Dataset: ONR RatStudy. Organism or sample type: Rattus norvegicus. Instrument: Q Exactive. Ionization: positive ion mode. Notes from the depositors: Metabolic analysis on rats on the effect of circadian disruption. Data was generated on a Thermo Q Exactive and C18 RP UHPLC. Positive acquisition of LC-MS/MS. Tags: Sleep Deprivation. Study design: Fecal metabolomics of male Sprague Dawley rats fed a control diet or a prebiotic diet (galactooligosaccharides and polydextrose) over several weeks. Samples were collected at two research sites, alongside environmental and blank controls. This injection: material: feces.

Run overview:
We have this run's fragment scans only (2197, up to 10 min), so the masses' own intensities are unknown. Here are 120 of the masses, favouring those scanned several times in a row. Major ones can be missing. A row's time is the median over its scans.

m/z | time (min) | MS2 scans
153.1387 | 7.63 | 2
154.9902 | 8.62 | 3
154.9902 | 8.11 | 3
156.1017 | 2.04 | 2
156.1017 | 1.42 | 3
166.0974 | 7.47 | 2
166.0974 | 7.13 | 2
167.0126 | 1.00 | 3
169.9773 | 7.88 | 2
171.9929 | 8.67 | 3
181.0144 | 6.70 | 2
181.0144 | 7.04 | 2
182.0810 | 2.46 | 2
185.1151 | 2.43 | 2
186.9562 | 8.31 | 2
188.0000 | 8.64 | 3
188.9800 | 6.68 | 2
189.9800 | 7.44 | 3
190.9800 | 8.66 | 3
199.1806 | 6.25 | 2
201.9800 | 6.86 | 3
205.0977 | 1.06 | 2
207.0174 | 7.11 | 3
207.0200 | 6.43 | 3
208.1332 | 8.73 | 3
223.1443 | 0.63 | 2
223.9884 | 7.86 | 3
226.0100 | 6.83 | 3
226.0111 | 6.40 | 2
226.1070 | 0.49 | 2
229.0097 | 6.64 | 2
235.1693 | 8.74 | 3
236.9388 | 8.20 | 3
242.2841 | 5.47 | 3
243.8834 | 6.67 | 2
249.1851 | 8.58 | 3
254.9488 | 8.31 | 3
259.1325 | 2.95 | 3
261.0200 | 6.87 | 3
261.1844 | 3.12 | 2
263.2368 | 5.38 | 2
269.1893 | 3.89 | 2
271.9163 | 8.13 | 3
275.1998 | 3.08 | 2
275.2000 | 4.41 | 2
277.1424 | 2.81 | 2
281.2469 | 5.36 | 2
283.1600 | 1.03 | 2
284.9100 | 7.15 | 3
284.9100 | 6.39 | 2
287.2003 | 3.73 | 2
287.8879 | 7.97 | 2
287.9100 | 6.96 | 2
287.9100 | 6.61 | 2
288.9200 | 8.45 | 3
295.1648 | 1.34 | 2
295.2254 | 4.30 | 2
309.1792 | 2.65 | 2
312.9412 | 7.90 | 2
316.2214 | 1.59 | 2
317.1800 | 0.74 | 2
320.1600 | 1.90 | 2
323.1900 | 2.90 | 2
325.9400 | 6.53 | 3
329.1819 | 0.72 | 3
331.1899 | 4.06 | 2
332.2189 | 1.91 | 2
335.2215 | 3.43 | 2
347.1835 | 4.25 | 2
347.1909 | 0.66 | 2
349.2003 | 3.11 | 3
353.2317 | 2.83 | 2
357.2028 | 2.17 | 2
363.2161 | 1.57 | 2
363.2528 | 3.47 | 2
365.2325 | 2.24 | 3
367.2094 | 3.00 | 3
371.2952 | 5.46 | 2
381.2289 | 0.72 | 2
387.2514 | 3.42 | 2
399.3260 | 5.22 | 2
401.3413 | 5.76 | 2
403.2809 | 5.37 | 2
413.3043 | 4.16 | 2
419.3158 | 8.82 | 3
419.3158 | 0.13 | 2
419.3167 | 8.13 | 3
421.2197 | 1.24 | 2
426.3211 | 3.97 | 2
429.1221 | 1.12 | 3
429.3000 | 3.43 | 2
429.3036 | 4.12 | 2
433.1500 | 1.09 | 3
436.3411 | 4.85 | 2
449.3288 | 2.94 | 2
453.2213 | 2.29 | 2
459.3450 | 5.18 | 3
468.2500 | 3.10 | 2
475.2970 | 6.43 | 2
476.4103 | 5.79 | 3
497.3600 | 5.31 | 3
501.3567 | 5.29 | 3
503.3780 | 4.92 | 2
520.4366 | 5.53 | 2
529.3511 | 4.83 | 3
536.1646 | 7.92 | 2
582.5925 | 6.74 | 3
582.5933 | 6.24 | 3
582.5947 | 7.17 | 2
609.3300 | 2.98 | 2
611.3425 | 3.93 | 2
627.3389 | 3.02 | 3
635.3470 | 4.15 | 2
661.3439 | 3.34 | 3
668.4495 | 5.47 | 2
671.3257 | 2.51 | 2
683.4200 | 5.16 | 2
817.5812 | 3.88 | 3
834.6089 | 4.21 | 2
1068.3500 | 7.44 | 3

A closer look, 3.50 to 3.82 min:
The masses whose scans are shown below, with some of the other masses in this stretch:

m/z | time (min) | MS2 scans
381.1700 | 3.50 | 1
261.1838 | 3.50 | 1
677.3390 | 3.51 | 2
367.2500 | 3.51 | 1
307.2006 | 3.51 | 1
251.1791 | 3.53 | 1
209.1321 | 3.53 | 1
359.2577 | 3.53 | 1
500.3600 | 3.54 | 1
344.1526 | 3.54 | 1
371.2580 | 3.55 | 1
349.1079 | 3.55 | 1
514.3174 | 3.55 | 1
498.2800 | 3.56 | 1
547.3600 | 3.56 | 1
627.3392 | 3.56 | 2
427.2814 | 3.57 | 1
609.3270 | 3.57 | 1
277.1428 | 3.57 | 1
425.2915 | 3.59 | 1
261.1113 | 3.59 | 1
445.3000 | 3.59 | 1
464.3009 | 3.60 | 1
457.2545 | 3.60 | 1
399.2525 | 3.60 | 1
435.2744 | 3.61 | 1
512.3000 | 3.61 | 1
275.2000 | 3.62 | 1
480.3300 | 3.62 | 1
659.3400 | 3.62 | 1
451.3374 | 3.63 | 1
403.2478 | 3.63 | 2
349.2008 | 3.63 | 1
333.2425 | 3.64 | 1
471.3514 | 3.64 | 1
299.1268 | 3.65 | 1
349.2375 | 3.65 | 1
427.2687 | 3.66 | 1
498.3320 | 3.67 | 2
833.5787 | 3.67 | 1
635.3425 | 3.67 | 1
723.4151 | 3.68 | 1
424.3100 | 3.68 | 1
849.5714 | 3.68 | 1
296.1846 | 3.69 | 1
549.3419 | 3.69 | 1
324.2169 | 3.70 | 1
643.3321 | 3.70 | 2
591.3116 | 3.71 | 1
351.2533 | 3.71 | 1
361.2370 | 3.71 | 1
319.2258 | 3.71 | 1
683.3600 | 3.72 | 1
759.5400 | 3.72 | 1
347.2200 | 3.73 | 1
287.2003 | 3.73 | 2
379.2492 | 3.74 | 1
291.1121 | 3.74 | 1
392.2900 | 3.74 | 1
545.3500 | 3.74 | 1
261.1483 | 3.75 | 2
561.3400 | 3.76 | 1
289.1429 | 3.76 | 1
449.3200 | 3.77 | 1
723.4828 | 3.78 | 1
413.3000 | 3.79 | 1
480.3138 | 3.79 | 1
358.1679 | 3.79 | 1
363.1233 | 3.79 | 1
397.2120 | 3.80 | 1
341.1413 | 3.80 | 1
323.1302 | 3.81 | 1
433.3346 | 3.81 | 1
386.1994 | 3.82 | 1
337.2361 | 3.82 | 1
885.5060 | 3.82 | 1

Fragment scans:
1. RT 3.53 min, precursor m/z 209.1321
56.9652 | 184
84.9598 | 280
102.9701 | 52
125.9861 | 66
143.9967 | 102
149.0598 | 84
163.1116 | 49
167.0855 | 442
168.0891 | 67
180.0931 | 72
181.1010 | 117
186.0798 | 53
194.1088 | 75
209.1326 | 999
Likely calcium adduct ion: CaC10H21N2+. Estimated probability 0.56.

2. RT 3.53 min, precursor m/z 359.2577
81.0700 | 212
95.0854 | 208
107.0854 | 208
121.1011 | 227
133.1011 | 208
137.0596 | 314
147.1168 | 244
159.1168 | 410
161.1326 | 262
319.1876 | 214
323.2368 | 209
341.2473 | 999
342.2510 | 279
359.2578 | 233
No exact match. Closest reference: Muricholic acid, CC(CCC(=O)O)C1CCC2C3C(O)C(O)C4CC(O)CCC4(C)C3CCC12C ([M+H-2H2O]+ 373.2737), shifted by -14.0157 (-CH2). 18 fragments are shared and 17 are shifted. Ion formula C23H35O3+. Treat the relationship as a lead only.
Annotated peaks:
  359.2578: C23H35O3+ precursor
  341.2473: C23H33O2+
  323.2368: C23H31O+
  161.1326: C12H17+
  159.1168: C12H15+
  147.1168: C11H15+
  107.0854: C8H11+
  95.0854: C7H11+
  81.0700: C6H9+

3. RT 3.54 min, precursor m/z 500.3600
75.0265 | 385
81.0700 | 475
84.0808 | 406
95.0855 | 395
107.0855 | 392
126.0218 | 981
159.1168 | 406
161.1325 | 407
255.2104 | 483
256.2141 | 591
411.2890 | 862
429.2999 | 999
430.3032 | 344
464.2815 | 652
Best ion formula, uncertain: C27H50NO7+. Estimated probability 0.84.
Annotated peaks:
  429.2999: C27H41O4+
  411.2890: C27H39O3+
  255.2104: C19H27+
  161.1325: C12H17+
  159.1168: C12H15+
  107.0855: C8H11+
  95.0855: C7H11+
  81.0700: C6H9+

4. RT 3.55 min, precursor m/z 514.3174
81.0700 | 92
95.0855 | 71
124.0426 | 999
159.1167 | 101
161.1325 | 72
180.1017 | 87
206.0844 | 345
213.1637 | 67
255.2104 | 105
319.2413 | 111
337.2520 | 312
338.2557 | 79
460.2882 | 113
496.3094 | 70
Tentatively CC(CCC(=O)NCCS(C)(=O)=O)C1CCC2C3C(O)CC4CC(O)CCC4(C)C3CC(O)C12C or a related isomer (C27H47NO6S, [M+H]+). Estimated probability 0.51. Class: Steroids and steroid derivatives.
Candidates for C27H47NO6S [M+H]+, with the chance of each:
  CC(CCC(=O)NCCS(C)(=O)=O)C1CCC2C3C(O)CC4CC(O)CCC4(C)C3CC(O)C12C, p=0.25
  CC(CCC(=O)NCCS(C)(=O)=O)C1CCC2C3C(O)C(O)C4CC(O)CCC4(C)C3CCC12C (in silico), p=0.06
  other, p=0.69
Annotated peaks:
  496.3094: C27H46NO5S+
  460.2882: C27H42NO3S+
  337.2520: C24H33O+
  319.2413: C24H31+
  255.2104: C19H27+
  213.1637: C16H21+
  206.0844: C8H16NO3S+
  180.1017: C10H14NO2+
  161.1325: C12H17+
  159.1167: C12H15+
  124.0426: C3H10NO2S+
  95.0855: C7H11+
  81.0700: C6H9+

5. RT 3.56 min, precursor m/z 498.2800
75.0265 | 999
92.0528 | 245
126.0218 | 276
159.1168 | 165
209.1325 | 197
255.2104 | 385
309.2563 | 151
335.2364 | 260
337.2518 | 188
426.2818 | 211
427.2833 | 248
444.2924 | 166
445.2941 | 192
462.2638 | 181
Small ions: 159.1168 C12H15+.

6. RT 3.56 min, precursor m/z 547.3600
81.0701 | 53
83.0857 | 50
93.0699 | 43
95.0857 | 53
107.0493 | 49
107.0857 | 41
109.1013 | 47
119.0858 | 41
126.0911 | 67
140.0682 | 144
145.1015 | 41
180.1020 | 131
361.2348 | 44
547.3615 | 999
Ion C30H52NaO7+, likely [M+Na]+ of C30H52O7; structure open. This scan alone may not settle the call. Estimated probability 0.77.
Annotated peaks:
  547.3615: C30H52NaO7+ precursor
  361.2348: C20H34NaO4+
  145.1015: C11H13+
  119.0858: C9H11+
  109.1013: C8H13+
  107.0857: C8H11+
  107.0493: C7H7O+
  95.0857: C7H11+
  93.0699: C7H9+
  83.0857: C6H11+
  81.0701: C6H9+

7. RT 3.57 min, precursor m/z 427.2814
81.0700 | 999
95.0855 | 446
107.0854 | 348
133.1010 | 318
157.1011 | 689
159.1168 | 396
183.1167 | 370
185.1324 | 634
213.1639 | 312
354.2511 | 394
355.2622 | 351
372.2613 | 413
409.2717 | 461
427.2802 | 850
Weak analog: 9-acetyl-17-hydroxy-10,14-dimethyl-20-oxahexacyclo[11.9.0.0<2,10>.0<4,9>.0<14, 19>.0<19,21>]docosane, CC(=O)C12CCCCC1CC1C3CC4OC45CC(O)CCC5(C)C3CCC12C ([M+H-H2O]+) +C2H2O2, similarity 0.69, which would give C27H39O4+. Tentative formulas, best first: C22H39N2O6+ 0.24; C25H40NaO4+ 0.20. Mass differences fit H2O to 409.2717. Small ions: 159.1168 C12H15+, 157.1011 C12H13+, 107.0854 C8H11+, 95.0855 C7H11+, 81.0700 C6H9+.

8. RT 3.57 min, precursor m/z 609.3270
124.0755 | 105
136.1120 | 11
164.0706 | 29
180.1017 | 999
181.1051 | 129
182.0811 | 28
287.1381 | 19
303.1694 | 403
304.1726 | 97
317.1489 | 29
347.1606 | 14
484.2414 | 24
Best ion formula, uncertain: C33H45N4O7+. Estimated probability 0.87. Class: Tetrapyrroles and derivatives.
Annotated peaks:
  303.1694: C17H23N2O3+
  180.1017: C10H14NO2+
  124.0755: C7H10NO+

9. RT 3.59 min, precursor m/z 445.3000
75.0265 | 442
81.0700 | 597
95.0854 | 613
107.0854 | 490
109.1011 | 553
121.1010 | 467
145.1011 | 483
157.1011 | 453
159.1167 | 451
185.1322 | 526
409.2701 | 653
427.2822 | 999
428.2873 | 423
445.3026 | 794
Small ions: 159.1167 C12H15+, 157.1011 C12H13+, 145.1011 C11H13+, 109.1011 C8H13+, 107.0854 C8H11+, 95.0854 C7H11+, 81.0700 C6H9+.

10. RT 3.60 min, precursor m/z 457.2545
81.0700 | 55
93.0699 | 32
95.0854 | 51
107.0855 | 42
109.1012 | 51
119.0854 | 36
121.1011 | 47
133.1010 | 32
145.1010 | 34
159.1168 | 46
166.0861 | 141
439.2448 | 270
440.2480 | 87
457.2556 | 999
Ion C25H38NaO6+, likely [M+Na]+ of C25H38O6; structure open. This scan alone may not settle the call. Estimated probability 0.91.
Annotated peaks:
  457.2556: C25H38NaO6+ precursor
  439.2448: C25H36NaO5+
  159.1168: C12H15+
  145.1010: C11H13+
  119.0854: C9H11+
  109.1012: C8H13+
  107.0855: C8H11+
  95.0854: C7H11+
  93.0699: C7H9+
  81.0700: C6H9+

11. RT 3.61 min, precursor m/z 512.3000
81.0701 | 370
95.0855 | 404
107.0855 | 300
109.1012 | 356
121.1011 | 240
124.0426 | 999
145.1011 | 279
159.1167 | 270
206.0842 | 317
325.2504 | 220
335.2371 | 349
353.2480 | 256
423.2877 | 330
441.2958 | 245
Best ion formula, uncertain: C27H46NO6S+. This scan alone may not settle the call. Estimated probability 0.74.
Annotated peaks:
  353.2480: C24H33O2+
  335.2371: C24H31O+
  206.0842: C8H16NO3S+
  159.1167: C12H15+
  145.1011: C11H13+
  124.0426: C3H10NO2S+
  109.1012: C8H13+
  107.0855: C8H11+
  95.0855: C7H11+
  81.0701: C6H9+

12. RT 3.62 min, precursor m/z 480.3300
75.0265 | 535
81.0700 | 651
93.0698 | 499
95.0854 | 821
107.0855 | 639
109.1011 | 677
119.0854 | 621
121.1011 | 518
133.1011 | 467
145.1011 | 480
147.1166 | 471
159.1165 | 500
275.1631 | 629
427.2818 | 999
Best ion formula, uncertain: C27H46NO6+. This scan alone may not settle the call. Estimated probability 0.84.
Annotated peaks:
  427.2818: C27H39O4+
  275.1631: C17H23O3+
  159.1165: C12H15+
  147.1166: C11H15+
  145.1011: C11H13+
  119.0854: C9H11+
  109.1011: C8H13+
  107.0855: C8H11+
  95.0854: C7H11+
  93.0698: C7H9+
  81.0700: C6H9+

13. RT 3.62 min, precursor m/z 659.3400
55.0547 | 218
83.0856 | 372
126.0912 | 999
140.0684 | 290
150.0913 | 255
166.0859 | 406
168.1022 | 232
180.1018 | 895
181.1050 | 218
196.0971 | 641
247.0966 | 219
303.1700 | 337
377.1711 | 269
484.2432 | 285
Small ions: 83.0856 C6H11+, 55.0547 C4H7+.

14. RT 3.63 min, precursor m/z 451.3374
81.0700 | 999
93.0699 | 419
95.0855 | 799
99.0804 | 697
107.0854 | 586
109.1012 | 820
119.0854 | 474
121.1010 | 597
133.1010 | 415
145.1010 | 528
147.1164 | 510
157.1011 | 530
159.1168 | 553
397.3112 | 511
Tentative formulas, best first: C22H47N2O7+ 0.10. Small ions: 159.1168 C12H15+, 157.1011 C12H13+, 147.1164 C11H15+, 145.1010 C11H13+, 119.0854 C9H11+, 109.1012 C8H13+, 107.0854 C8H11+, 95.0855 C7H11+, 93.0699 C7H9+, 81.0700 C6H9+.

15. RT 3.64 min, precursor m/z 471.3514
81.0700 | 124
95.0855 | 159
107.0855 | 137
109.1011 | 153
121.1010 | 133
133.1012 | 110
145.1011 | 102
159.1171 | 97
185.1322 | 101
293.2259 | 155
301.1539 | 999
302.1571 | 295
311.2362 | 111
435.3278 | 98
Best ion formula, uncertain: C24H47N4O5+. This spectrum alone may not be enough to confirm it.

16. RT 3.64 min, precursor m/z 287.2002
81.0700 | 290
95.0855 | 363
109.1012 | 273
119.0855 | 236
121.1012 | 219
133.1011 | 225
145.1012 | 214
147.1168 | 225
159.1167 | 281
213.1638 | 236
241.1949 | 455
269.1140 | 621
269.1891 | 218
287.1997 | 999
Ion formula C19H27O2+; adduct and structure open. Estimated probability 1.00.
Annotated peaks:
  287.1997: C19H27O2+ precursor
  269.1891: C19H25O+
  241.1949: C18H25+
  213.1638: C16H21+
  159.1167: C12H15+
  147.1168: C11H15+
  145.1012: C11H13+
  119.0855: C9H11+
  109.1012: C8H13+
  95.0855: C7H11+
  81.0700: C6H9+

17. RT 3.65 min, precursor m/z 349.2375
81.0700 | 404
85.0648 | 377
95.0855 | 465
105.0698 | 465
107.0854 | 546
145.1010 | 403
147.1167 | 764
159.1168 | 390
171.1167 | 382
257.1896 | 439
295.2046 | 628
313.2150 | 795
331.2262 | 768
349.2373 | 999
Tentatively Alfadolone, CC12CC(=O)C3C(CCC4CC(O)CCC43C)C1CCC2C(=O)CO or a related isomer (C21H32O4, [M+H]+). Estimated probability 0.67.
Candidates for C21H32O4 [M+H]+, with the chance of each:
  Alfadolone, CC12CC(=O)C3C(CCC4CC(O)CCC43C)C1CCC2C(=O)CO, p=0.45
  CC(=O)C1(O)CCC2C3CCC4CC(O)CCC4(C)C3C(=O)CC21C, p=0.20
  CC(=O)C1CCC2C3CCC4CC(O)C(O)CC4(C)C3C(=O)CC12C, p=0.07
  other, p=0.28
Annotated peaks:
  349.2373: C21H33O4+ precursor
  331.2262: C21H31O3+
  313.2150: C21H29O2+
  295.2046: C21H27O+
  257.1896: C18H25O+
  171.1167: C13H15+
  159.1168: C12H15+
  147.1167: C11H15+
  145.1010: C11H13+
  107.0854: C8H11+
  105.0698: C8H9+
  95.0855: C7H11+
  85.0648: C5H9O+
  81.0700: C6H9+

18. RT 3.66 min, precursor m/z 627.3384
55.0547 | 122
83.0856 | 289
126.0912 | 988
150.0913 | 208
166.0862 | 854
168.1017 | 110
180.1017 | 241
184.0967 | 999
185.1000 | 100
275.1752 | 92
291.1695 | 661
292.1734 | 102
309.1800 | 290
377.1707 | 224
Ion C33H47N4O8+, likely [M+H]+ of C33H46N4O8; structure open. Estimated probability 0.81. Class: Tetrapyrroles and derivatives.
Annotated peaks:
  377.1707: C19H25N2O6+
  309.1800: C16H25N2O4+
  291.1695: C16H23N2O3+
  275.1752: C16H23N2O2+
  184.0967: C9H14NO3+
  180.1017: C10H14NO2+
  168.1017: C9H14NO2+
  166.0862: C9H12NO2+
  150.0913: C9H12NO+
  126.0912: C7H12NO+
  83.0856: C6H11+
  55.0547: C4H7+

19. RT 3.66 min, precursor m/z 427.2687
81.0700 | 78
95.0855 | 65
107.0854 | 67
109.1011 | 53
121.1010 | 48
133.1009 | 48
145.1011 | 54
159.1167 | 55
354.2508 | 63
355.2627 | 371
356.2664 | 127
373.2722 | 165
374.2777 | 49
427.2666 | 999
Best ion formula, uncertain: C21H40NaO7+. Another ion of the same compound would help confirm this.

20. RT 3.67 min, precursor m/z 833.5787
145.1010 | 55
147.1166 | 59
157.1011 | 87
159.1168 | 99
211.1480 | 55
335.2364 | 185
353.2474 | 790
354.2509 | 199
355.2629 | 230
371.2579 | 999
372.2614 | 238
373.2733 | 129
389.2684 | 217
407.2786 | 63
Small ions: 159.1168 C12H15+, 157.1011 C12H13+, 147.1166 C11H15+, 145.1010 C11H13+.

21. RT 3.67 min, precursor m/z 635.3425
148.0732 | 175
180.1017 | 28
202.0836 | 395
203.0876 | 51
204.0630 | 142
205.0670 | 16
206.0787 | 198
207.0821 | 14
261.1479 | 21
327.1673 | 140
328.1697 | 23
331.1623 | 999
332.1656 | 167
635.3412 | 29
Best ion formula, uncertain: C33H48N4NaO7+. Another ion of the same compound would help confirm this. Estimated probability 0.66.
Annotated peaks:
  635.3412: C33H48N4NaO7+ precursor
  206.0787: C9H13NNaO3+
  204.0630: C9H11NNaO3+
  202.0836: C10H13NNaO2+
  148.0732: C7H11NNaO+

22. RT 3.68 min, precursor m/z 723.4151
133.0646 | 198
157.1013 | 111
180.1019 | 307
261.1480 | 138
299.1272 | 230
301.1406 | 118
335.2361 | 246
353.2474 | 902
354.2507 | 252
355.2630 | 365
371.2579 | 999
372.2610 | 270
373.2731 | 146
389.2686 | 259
Small ions: 157.1013 C12H13+.

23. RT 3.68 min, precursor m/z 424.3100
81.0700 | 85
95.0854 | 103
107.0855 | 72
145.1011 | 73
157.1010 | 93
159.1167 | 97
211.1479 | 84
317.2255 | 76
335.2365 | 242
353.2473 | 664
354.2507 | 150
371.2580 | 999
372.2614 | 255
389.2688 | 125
Small ions: 159.1167 C12H15+, 157.1010 C12H13+, 145.1011 C11H13+, 107.0855 C8H11+, 95.0854 C7H11+, 81.0700 C6H9+.

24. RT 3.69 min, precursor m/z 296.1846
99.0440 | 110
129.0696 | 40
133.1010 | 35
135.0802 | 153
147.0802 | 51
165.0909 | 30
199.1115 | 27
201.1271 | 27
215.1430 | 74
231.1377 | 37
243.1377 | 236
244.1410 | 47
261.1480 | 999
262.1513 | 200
Best ion formula, uncertain: C16H26NO4+. Estimated probability 0.52.
Annotated peaks:
  261.1480: C16H21O3+
  243.1377: C16H19O2+
  215.1430: C15H19O+
  147.0802: C10H11O+
  135.0802: C9H11O+
  129.0696: C10H9+
  99.0440: C5H7O2+

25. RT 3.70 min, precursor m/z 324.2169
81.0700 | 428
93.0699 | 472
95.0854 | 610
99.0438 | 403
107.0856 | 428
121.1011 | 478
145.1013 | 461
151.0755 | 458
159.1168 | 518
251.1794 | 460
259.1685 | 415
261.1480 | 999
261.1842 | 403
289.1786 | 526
Ion formula C18H30NO4+; adduct and structure open. This scan alone may not settle the call. Estimated probability 0.97.
Annotated peaks:
  289.1786: C18H25O3+
  261.1842: C17H25O2+
  261.1480: C16H21O3+
  259.1685: C17H23O2+
  159.1168: C12H15+
  151.0755: C9H11O2+
  145.1013: C11H13+
  107.0856: C8H11+
  99.0438: C5H7O2+
  95.0854: C7H11+
  93.0699: C7H9+
  81.0700: C6H9+

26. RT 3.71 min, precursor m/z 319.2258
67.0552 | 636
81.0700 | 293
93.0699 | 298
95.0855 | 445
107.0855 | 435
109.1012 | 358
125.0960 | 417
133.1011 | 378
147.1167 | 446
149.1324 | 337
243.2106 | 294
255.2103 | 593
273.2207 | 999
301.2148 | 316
Ion C20H31O3+, likely [M+H]+ of C20H30O3; structure open. Estimated probability 0.86.
Candidates, with the chance of each:
  Isosteviol, CC12CCC3C(CCC4C(C)(C(=O)O)CCCC34C)(CC1=O)C2 as [M+H]+, p=0.41
  C=C1CCC2C(C)(C(=O)O)CCCC2(C)C1CCC(=CCO)CO as [M+H-H2O]+, p=0.11
  Steviol, C=C1CC23CCC4C(C)(C(=O)O)CCCC4(C)C2CCC1(O)C3 as [M+H]+, p=0.04
  other, p=0.44
Annotated peaks:
  301.2148: C20H29O2+
  273.2207: C19H29O+
  255.2103: C19H27+
  243.2106: C18H27+
  149.1324: C11H17+
  147.1167: C11H15+
  125.0960: C8H13O+
  109.1012: C8H13+
  107.0855: C8H11+
  95.0855: C7H11+
  93.0699: C7H9+
  81.0700: C6H9+

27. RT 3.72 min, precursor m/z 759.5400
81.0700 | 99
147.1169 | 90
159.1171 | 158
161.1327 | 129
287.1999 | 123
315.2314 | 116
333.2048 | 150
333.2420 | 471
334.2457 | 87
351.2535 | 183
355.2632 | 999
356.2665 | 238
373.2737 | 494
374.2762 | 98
Small ions: 161.1327 C12H17+, 159.1171 C12H15+, 147.1169 C11H15+, 81.0700 C6H9+.

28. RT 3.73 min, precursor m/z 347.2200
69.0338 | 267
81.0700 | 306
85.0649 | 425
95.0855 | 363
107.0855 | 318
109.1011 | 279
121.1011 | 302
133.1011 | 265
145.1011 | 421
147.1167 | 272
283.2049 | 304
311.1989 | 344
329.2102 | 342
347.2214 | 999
Ion C21H31O4+, likely [M+H]+ of C21H30O4; structure open. Estimated probability 0.80.
Annotated peaks:
  347.2214: C21H31O4+ precursor
  329.2102: C21H29O3+
  311.1989: C21H27O2+
  283.2049: C20H27O+
  147.1167: C11H15+
  145.1011: C11H13+
  109.1011: C8H13+
  107.0855: C8H11+
  95.0855: C7H11+
  85.0649: C5H9O+
  81.0700: C6H9+
  69.0338: C4H5O+

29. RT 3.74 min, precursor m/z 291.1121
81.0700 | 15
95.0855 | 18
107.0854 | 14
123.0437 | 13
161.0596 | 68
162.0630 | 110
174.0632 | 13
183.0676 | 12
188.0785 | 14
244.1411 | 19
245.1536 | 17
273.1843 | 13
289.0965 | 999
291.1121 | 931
Tentative formulas, best first: C18H15N2O2+ 0.86. Top candidate: [M+H]+ of C18H14N2O2.

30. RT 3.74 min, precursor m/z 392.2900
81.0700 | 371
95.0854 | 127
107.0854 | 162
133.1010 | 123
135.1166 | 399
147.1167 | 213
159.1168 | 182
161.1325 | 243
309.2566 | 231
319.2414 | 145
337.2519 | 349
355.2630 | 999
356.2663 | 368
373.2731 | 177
Best ion formula, uncertain: C24H39O4+. Estimated probability 0.86. Class: Steroids and steroid derivatives. What was isolated is the M+1 isotope of that ion.

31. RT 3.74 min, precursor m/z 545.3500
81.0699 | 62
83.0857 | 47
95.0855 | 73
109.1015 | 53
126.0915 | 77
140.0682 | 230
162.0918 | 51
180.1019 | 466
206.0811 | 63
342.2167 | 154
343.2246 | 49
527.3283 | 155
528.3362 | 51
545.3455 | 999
Small ions: 126.0915 C7H12NO+, 109.1015 C8H13+, 95.0855 C7H11+, 83.0857 C6H11+, 81.0699 C6H9+.

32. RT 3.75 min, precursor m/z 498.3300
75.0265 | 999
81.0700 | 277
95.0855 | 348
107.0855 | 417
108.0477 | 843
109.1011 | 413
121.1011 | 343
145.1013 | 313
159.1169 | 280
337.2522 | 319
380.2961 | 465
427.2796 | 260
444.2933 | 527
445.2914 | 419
Small ions: 159.1169 C12H15+, 145.1013 C11H13+, 109.1011 C8H13+, 107.0855 C8H11+, 95.0855 C7H11+, 81.0700 C6H9+.

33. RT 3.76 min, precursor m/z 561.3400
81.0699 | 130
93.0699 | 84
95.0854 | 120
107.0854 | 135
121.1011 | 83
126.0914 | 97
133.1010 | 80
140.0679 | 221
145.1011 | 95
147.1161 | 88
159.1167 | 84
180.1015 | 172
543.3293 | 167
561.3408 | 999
Best ion formula, uncertain: C30H50NaO8+. This scan alone may not settle the call. Estimated probability 0.67.
Annotated peaks:
  561.3408: C30H50NaO8+ precursor
  543.3293: C30H48NaO7+
  159.1167: C12H15+
  147.1161: C11H15+
  145.1011: C11H13+
  107.0854: C8H11+
  95.0854: C7H11+
  93.0699: C7H9+
  81.0699: C6H9+

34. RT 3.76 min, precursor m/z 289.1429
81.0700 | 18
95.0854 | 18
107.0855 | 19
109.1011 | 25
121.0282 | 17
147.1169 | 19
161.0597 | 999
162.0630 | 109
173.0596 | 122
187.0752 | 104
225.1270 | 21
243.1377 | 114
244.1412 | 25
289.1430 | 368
Tentatively CC1(C(=O)O)CCCC2(C)c3ccc(O)cc3C(=O)CC12 (C17H20O4, [M+H]+). Estimated probability 0.65. Class: Prenol lipids.
Candidates for C17H20O4 [M+H]+, with the chance of each:
  CC1(C(=O)O)CCCC2(C)c3ccc(O)cc3C(=O)CC12, p=0.65
  CC1(C(=O)O)CCCC2(C)c3cc(O)ccc3C(=O)CC12 (in silico), p=0.03
  other, p=0.32
Annotated peaks:
  289.1430: C17H21O4+ precursor
  243.1377: C16H19O2+
  187.0752: C12H11O2+
  173.0596: C11H9O2+
  161.0597: C10H9O2+

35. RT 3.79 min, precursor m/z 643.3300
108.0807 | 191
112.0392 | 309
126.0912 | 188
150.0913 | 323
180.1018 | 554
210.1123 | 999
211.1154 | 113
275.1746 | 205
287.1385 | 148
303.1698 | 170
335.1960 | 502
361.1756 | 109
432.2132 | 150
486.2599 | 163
Small ions: 112.0392 C5H6NO2+, 108.0807 C7H10N+.

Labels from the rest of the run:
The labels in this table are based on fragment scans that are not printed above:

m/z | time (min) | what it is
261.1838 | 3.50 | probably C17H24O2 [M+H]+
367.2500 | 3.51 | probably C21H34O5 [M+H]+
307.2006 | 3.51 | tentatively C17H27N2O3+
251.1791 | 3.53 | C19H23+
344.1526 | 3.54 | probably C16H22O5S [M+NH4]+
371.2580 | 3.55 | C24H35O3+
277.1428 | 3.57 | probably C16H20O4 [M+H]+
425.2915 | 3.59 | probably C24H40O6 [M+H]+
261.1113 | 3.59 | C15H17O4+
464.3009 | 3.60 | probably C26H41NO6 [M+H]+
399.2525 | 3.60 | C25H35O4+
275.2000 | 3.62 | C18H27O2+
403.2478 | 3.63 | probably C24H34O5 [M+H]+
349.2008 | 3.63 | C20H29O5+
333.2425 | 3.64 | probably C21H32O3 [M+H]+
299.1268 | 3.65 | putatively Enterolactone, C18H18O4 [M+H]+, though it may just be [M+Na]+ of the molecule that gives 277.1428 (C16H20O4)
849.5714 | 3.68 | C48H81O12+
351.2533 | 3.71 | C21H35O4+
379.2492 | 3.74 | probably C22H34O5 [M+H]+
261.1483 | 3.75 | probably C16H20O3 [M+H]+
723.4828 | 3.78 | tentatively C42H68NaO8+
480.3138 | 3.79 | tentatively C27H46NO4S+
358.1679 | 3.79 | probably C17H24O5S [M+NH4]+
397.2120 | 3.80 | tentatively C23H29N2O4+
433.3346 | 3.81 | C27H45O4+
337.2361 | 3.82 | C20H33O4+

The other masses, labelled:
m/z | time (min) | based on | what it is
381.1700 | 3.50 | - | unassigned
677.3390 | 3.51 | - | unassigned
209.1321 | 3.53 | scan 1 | probably a calcium adduct ion
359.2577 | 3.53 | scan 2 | C23H35O3+
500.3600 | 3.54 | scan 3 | tentatively C27H50NO7+
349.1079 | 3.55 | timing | probably [M+Na]+ of the molecule that gives 344.1526 (C16H22O5S)
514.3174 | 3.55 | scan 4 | tentatively CC(CCC(=O)NCCS(C)(=O)=O)C1CCC2C3C(O)CC4CC(O)CCC4(C)C3CC(O)C12C or an isomer, C27H47NO6S [M+H]+
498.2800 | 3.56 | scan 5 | unassigned
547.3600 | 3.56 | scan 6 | probably C30H52O7 [M+Na]+
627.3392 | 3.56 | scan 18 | probably C33H46N4O8 [M+H]+
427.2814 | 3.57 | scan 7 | unassigned
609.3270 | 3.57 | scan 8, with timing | probably [M+H-H2O]+ of the molecule that gives 627.3392 (C33H46N4O8)
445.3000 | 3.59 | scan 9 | unassigned
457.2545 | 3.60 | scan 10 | probably C25H38O6 [M+Na]+
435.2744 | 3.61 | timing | probably [M+H]+ of the molecule that gives 457.2545 (C25H38O6)
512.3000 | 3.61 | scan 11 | tentatively C27H46NO6S+
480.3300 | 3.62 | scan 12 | tentatively C27H46NO6+
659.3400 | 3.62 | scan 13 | unassigned
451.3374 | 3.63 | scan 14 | unassigned
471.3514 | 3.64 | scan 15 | tentatively C24H47N4O5+
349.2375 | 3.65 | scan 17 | tentatively Alfadolone or an isomer, C21H32O4 [M+H]+
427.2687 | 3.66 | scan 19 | tentatively C21H40NaO7+
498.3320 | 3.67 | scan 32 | unassigned
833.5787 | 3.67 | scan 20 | unassigned
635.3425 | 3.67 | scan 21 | tentatively C33H48N4NaO7+
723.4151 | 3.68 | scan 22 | unassigned
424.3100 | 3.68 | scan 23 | unassigned
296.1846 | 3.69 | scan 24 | tentatively C16H26NO4+
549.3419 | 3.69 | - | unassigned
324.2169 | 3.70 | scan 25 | probably C18H30NO4+
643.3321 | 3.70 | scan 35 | unassigned
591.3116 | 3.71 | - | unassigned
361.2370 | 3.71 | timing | probably [M+H-H2O]+ of the molecule that gives 379.2492 (C22H34O5)
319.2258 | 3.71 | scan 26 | probably C20H30O3 [M+H]+
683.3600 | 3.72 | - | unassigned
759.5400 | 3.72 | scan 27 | unassigned
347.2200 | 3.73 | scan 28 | probably C21H30O4 [M+H]+
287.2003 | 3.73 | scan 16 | C19H27O2+
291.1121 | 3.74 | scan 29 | unassigned
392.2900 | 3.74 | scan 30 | perhaps an isotope peak of C24H39O4+
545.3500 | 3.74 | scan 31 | unassigned
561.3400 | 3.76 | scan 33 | tentatively C30H50NaO8+
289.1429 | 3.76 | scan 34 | tentatively CC1(C(=O)O)CCCC2(C)c3ccc(O)cc3C(=O)CC12, C17H20O4 [M+H]+
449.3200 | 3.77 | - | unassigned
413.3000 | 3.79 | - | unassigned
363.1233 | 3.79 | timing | probably [M+Na]+ of the molecule that gives 358.1679 (C17H24O5S)
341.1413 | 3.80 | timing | probably [M+H]+ of the molecule that gives 358.1679 (C17H24O5S)
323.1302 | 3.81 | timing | probably [M+H-H2O]+ of the molecule that gives 358.1679 (C17H24O5S)
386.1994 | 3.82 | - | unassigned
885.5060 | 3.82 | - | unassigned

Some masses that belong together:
- At 3.54 min, 2 masses probably come from one molecule, C16H22O5S: 344.1526 [M+NH4]+ and 349.1079 [M+Na]+.
- At 3.56 min, 2 masses probably come from one molecule, C33H46N4O8: 627.3392 [M+H]+ and 609.3270 [M+H-H2O]+.
- At 3.60 min, 2 masses probably come from one molecule, C25H38O6: 457.2545 [M+Na]+ and 435.2744 [M+H]+.
- At 3.74 min, 2 masses probably come from one molecule, C22H34O5: 379.2492 [M+H]+ and 361.2370 [M+H-H2O]+.
- At 3.79 min, 4 masses probably come from one molecule, C17H24O5S: 358.1679 [M+NH4]+, 341.1413 [M+H]+, 363.1233 [M+Na]+ and 323.1302 [M+H-H2O]+.